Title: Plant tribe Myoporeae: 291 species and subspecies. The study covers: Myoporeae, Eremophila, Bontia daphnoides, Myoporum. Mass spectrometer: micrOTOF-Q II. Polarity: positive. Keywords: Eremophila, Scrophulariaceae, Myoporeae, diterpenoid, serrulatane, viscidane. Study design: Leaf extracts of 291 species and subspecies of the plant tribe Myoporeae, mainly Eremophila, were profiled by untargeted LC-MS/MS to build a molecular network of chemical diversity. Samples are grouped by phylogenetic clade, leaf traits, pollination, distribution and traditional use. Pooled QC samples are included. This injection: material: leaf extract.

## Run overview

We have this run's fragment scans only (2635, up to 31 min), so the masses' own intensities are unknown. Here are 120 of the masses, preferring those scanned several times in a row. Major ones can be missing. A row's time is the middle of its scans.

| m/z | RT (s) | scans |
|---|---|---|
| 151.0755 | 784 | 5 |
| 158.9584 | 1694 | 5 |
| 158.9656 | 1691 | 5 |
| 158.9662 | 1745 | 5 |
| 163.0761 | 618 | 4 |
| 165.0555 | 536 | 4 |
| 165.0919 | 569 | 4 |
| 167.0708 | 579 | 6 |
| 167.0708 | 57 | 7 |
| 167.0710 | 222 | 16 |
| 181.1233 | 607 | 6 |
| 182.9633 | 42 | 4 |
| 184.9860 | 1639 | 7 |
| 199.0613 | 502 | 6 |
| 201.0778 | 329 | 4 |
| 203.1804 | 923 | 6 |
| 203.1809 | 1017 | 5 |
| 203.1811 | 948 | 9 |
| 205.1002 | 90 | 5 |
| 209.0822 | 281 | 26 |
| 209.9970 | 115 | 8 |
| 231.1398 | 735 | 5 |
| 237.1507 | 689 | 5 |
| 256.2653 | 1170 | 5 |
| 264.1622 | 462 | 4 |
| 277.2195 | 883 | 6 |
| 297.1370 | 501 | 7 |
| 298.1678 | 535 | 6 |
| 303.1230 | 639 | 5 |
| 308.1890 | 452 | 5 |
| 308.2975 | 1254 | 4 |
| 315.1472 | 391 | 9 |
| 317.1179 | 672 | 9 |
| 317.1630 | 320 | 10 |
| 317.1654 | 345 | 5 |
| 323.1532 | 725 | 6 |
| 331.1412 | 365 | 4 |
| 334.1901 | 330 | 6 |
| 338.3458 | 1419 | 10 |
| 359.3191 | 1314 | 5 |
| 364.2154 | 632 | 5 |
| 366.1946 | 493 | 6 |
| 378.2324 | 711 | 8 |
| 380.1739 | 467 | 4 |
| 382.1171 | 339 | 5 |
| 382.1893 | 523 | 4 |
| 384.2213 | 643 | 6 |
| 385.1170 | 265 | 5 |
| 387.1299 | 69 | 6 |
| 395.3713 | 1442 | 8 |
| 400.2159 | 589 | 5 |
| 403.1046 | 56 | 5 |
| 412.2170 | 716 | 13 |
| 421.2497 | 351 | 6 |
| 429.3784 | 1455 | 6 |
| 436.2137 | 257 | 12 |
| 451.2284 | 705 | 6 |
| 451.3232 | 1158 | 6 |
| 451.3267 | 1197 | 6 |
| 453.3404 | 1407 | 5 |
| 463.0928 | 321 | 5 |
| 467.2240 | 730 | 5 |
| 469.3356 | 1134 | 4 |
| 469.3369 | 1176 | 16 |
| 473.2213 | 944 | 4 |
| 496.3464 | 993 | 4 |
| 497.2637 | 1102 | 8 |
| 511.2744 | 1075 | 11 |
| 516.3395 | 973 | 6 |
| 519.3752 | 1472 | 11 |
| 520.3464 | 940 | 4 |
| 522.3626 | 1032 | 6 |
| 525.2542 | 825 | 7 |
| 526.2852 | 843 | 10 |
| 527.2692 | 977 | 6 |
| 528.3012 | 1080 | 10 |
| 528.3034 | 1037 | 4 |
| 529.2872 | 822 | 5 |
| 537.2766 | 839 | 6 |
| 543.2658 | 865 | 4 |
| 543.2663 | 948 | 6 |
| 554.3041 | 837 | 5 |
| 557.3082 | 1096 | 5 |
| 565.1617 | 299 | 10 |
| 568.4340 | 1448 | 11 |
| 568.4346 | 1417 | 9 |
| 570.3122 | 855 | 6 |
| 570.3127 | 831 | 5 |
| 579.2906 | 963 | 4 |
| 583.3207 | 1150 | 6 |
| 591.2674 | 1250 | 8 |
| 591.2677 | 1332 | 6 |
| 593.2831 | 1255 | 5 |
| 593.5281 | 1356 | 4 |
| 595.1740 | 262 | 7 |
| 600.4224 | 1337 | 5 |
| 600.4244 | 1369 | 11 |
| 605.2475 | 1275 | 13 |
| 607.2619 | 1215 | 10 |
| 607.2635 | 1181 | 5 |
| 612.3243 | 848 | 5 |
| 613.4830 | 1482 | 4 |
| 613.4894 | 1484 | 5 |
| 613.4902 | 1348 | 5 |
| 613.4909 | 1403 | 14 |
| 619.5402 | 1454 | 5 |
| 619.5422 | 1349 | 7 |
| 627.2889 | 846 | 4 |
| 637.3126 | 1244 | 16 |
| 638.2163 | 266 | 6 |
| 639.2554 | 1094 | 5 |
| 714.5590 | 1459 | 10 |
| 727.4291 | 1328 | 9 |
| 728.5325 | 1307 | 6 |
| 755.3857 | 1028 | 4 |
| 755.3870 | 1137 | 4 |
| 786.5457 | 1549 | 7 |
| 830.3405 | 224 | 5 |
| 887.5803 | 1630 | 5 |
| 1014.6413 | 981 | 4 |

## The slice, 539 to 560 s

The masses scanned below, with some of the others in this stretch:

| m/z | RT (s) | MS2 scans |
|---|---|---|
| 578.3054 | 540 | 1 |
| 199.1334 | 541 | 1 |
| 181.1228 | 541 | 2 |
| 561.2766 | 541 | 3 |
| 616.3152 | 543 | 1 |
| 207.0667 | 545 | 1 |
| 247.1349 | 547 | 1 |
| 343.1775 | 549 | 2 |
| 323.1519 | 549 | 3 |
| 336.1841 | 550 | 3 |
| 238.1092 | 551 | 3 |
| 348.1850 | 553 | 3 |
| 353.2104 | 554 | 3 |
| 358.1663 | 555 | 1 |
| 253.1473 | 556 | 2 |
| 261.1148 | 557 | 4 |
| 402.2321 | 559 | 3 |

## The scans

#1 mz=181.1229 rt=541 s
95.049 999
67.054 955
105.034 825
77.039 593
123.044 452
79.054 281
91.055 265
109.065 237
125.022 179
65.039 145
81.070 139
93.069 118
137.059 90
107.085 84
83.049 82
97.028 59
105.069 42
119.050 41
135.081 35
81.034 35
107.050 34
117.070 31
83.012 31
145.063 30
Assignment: Ion C11H17O2+, likely [M+H]+ of C11H16O2; structure open.
Peak assignments:
  65.039 C5H5+
  67.054 C5H7+
  77.039 C6H5+
  79.054 C6H7+
  81.070 C6H9+
  83.049 C5H7O+ (loss of C6H10O)
  91.055 C7H7+ (loss of C4H10O2)
  93.069 C7H9+ (loss of C4H8O2)
  95.049 C6H7O+ (loss of C5H10O)
  97.028 C5H5O2+ (loss of C6H12)
  105.069 C8H9+ (loss of C3H8O2)
  107.085 C8H11+ (loss of C3H6O2)
  109.065 C7H9O+ (loss of C4H8O)
  119.050 C8H7O+
  123.044 C7H7O2+ (loss of C4H10)
  137.059 C8H9O2+ (loss of C3H8)

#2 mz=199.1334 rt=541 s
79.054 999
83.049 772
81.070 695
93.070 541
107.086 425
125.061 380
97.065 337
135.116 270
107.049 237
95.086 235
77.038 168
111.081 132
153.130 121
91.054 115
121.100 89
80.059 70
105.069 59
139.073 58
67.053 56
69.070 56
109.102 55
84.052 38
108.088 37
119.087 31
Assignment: Ion formula C11H19O3+; adduct and structure open.
Peak assignments:
  67.053 C5H7+
  69.070 C5H9+
  77.038 C6H5+
  79.054 C6H7+
  81.070 C6H9+
  83.049 C5H7O+
  91.054 C7H7+
  93.070 C7H9+
  95.086 C7H11+
  97.065 C6H9O+
  105.069 C8H9+
  107.049 C7H7O+
  107.086 C8H11+ (loss of C3H8O3)
  109.102 C8H13+ (loss of C3H6O3)
  111.081 C7H11O+ (loss of C4H8O2)
  121.100 C9H13+ (loss of C2H6O3)
  125.061 C7H9O2+ (loss of C4H10O)
  135.116 C10H15+ (loss of CH2O2 + H2O)

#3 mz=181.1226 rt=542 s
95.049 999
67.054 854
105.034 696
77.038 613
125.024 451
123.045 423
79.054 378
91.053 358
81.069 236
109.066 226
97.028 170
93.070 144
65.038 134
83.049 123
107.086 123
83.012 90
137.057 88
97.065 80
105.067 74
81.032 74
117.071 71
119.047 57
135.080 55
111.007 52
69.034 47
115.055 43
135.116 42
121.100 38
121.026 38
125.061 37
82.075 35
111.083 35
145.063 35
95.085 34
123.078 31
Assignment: Ion C11H17O2+, likely [M+H]+ of C11H16O2; structure open.
Peak assignments:
  65.038 C5H5+
  67.054 C5H7+
  69.034 C4H5O+
  77.038 C6H5+
  79.054 C6H7+
  81.032 C5H5O+
  81.069 C6H9+
  83.012 C4H3O2+ (loss of C7H14)
  83.049 C5H7O+ (loss of C6H10O)
  91.053 C7H7+ (loss of C4H10O2)
  93.070 C7H9+ (loss of C4H8O2)
  95.049 C6H7O+ (loss of C5H10O)
  97.028 C5H5O2+ (loss of C6H12)
  97.065 C6H9O+ (loss of C5H8O)
  107.086 C8H11+ (loss of C3H6O2)
  109.066 C7H9O+ (loss of C4H8O)
  115.055 C9H7+
  117.071 C9H9+
  123.045 C7H7O2+ (loss of C4H10)
  135.080 C9H11O+ (loss of C2H6O)
  135.116 C10H15+ (loss of CH2O2)

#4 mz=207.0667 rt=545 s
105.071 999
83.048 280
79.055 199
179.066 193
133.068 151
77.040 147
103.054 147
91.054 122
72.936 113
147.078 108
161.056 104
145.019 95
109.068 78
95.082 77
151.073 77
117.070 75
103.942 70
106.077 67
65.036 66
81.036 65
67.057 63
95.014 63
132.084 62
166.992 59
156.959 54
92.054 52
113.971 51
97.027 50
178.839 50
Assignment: Ion C11H11O4+, likely [M+H]+ of C11H10O4; structure open.

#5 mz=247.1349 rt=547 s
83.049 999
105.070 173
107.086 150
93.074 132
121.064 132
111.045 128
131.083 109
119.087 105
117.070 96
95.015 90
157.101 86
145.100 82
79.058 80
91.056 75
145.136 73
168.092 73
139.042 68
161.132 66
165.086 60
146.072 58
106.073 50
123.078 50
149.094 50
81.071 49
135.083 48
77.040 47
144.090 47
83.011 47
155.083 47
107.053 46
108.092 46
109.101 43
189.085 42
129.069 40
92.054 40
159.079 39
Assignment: Ion C15H19O3+, likely [M+H]+ of C15H18O3; structure open.
Peak assignments:
  77.040 C6H5+
  83.011 C4H3O2+
  83.049 C5H7O+
  105.070 C8H9+
  107.086 C8H11+
  109.101 C8H13+
  111.045 C6H7O2+
  117.070 C9H9+
  119.087 C9H11+
  121.064 C8H9O+
  129.069 C10H9+
  145.100 C11H13+
  149.094 C10H13O+ (loss of C5H6O2)
  157.101 C12H13+ (loss of C3H6O3)
  161.132 C12H17+ (loss of C3H2O3)

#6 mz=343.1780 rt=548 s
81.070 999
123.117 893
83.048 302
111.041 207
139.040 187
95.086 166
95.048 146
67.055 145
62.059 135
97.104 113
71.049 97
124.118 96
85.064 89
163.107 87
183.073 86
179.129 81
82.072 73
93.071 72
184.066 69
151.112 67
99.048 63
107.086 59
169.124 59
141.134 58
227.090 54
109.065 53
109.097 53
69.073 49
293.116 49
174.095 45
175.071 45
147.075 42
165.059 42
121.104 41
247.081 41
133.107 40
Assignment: Ion formula C17H27O7+; adduct and structure open.
Peak assignments:
  67.055 C5H7+
  71.049 C4H7O+
  81.070 C6H9+
  83.048 C5H7O+
  85.064 C5H9O+
  93.071 C7H9+
  95.048 C6H7O+
  95.086 C7H11+
  107.086 C8H11+
  109.065 C7H9O+
  123.117 C9H15+
  139.040 C7H7O3+
  151.112 C10H15O+
  179.129 C8H19O4+
  227.090 C11H15O5+
  247.081 C10H15O7+ (loss of C7H12)

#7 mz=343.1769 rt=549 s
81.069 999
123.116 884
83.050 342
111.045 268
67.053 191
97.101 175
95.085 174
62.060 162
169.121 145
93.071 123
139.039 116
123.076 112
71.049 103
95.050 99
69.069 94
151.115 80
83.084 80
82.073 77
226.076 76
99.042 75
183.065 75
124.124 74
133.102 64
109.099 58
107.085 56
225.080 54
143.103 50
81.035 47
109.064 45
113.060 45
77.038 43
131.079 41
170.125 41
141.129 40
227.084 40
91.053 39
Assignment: Ion formula C17H27O7+; adduct and structure open.
Peak assignments:
  67.053 C5H7+
  69.069 C5H9+
  71.049 C4H7O+
  77.038 C6H5+
  81.035 C5H5O+
  81.069 C6H9+
  83.050 C5H7O+
  83.084 C6H11+
  95.050 C6H7O+
  95.085 C7H11+
  97.101 C7H13+
  99.042 C5H7O2+
  107.085 C8H11+
  109.064 C7H9O+
  109.099 C8H13+
  111.045 C6H7O2+
  113.060 C6H9O2+
  123.116 C9H15+
  133.102 C10H13+
  139.039 C7H7O3+
  169.121 C10H17O2+
  183.065 C9H11O4+

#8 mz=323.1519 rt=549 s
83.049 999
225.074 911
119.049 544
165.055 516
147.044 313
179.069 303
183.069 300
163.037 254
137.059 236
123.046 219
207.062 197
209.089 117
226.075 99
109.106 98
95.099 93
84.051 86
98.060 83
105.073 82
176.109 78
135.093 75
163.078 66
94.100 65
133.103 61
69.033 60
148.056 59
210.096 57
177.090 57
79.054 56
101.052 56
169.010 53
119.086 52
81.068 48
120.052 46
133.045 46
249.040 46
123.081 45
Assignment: Fragments with one fitting formula: 119.086 C9H11+, 79.054 C6H7+.

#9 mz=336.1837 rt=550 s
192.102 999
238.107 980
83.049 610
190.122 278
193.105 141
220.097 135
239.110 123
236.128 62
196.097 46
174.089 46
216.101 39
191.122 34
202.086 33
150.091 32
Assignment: Losses from the precursor: C6H10O4 to 190.122. Formula candidates: C18H26NO5+ 0.62. Under C18H26NO5+: fragments: 238.107 C12H16NO4+, 236.128 C13H18NO3+, 220.097 C12H14NO3+, 196.097 C10H14NO3+, 192.102 C11H14NO2+, 190.122 C12H16NO+, 83.049 C5H7O+.

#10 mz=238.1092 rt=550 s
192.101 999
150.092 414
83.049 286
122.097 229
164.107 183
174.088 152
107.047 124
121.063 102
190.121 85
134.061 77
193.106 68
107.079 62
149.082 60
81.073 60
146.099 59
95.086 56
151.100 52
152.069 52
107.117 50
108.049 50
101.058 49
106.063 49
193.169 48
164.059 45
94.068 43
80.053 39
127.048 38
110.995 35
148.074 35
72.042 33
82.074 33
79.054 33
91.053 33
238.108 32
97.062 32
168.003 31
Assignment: Ion formula C12H16NO4+; adduct and structure open.
Peak assignments:
  83.049 C5H7O+
  95.086 C7H11+
  101.058 C5H9O2+
  121.063 C8H9O+
  122.097 C8H12N+
  149.082 C6H13O4+ (loss of C6H3N)
  150.092 C9H12NO+ (loss of C3H4O3)
  152.069 C8H10NO2+ (loss of C4H6O2)
  164.107 C10H14NO+ (loss of C2H2O3)
  192.101 C11H14NO2+ (loss of CH2O2)
  238.108 C12H16NO4+ precursor

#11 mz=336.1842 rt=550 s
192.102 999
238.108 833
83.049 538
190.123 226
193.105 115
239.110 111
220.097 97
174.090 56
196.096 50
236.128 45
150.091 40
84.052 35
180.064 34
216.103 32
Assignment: Losses from the precursor: C6H10O4 to 190.123. Formula candidates: C18H26NO5+ 0.39.

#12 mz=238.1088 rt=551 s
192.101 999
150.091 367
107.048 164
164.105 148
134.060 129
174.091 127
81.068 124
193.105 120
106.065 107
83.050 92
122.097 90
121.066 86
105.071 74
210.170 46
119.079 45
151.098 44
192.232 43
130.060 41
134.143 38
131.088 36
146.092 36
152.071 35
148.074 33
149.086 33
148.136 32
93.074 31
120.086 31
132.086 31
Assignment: Ion formula C12H16NO4+; adduct and structure open.
Peak assignments:
  83.050 C5H7O+
  105.071 C8H9+
  106.065 C7H8N+
  107.048 C7H7O+
  121.066 C8H9O+
  122.097 C8H12N+
  134.060 C8H8NO+
  150.091 C9H12NO+ (loss of C3H4O3)
  164.105 C10H14NO+ (loss of C2H2O3)
  174.091 C11H12NO+ (loss of CH2O2 + H2O)
  192.101 C11H14NO2+ (loss of CH2O2)

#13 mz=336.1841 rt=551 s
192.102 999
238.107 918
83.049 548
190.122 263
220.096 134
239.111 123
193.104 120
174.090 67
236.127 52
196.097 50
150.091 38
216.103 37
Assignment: Losses from the precursor: C6H10O4 to 190.122. Formula candidates: C18H26NO5+ 0.29.

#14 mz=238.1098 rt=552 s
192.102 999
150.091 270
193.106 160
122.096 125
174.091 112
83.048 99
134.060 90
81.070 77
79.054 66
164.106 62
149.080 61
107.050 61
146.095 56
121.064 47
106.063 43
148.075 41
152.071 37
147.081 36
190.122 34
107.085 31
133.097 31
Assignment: Ion C12H16NO4+, likely [M+H]+ of C12H15NO4; structure open.
Peak assignments:
  79.054 C6H7+
  81.070 C6H9+
  83.048 C5H7O+
  106.063 C7H8N+
  107.050 C7H7O+
  121.064 C8H9O+
  122.096 C8H12N+
  134.060 C8H8NO+
  146.095 C10H12N+ (loss of C2H4O4)
  148.075 C9H10NO+ (loss of C3H6O3)
  149.080 C6H13O4+ (loss of C6H3N)
  150.091 C9H12NO+ (loss of C3H4O3)
  164.106 C10H14NO+ (loss of C2H2O3)
  174.091 C11H12NO+ (loss of CH2O2 + H2O)
  192.102 C11H14NO2+ (loss of CH2O2)

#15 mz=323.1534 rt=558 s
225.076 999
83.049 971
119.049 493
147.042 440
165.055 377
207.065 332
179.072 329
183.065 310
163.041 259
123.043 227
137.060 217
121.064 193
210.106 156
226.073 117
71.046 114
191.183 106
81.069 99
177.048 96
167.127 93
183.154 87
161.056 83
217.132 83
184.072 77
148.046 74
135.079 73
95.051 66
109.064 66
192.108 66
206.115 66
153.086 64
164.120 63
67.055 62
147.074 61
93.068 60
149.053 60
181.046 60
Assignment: Fragments with one fitting formula: 67.055 C5H7+. Formula candidates: C18H19N4O2+ 0.13.

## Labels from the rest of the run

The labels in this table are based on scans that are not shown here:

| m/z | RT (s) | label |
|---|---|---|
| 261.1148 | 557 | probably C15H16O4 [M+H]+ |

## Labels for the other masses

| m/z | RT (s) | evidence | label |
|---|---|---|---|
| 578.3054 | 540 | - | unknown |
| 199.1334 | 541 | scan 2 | C11H19O3+ |
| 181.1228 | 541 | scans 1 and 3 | probably C11H16O2 [M+H]+ |
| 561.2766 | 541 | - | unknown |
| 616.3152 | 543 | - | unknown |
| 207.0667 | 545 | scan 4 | probably C11H10O4 [M+H]+ |
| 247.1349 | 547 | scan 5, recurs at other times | probably C15H18O3 [M+H]+ (perhaps background, or a peak's tail) |
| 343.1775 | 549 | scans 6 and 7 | C17H27O7+ |
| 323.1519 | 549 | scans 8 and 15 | unknown |
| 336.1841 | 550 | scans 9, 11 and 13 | unknown |
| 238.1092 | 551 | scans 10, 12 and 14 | probably C12H15NO4 [M+H]+ |
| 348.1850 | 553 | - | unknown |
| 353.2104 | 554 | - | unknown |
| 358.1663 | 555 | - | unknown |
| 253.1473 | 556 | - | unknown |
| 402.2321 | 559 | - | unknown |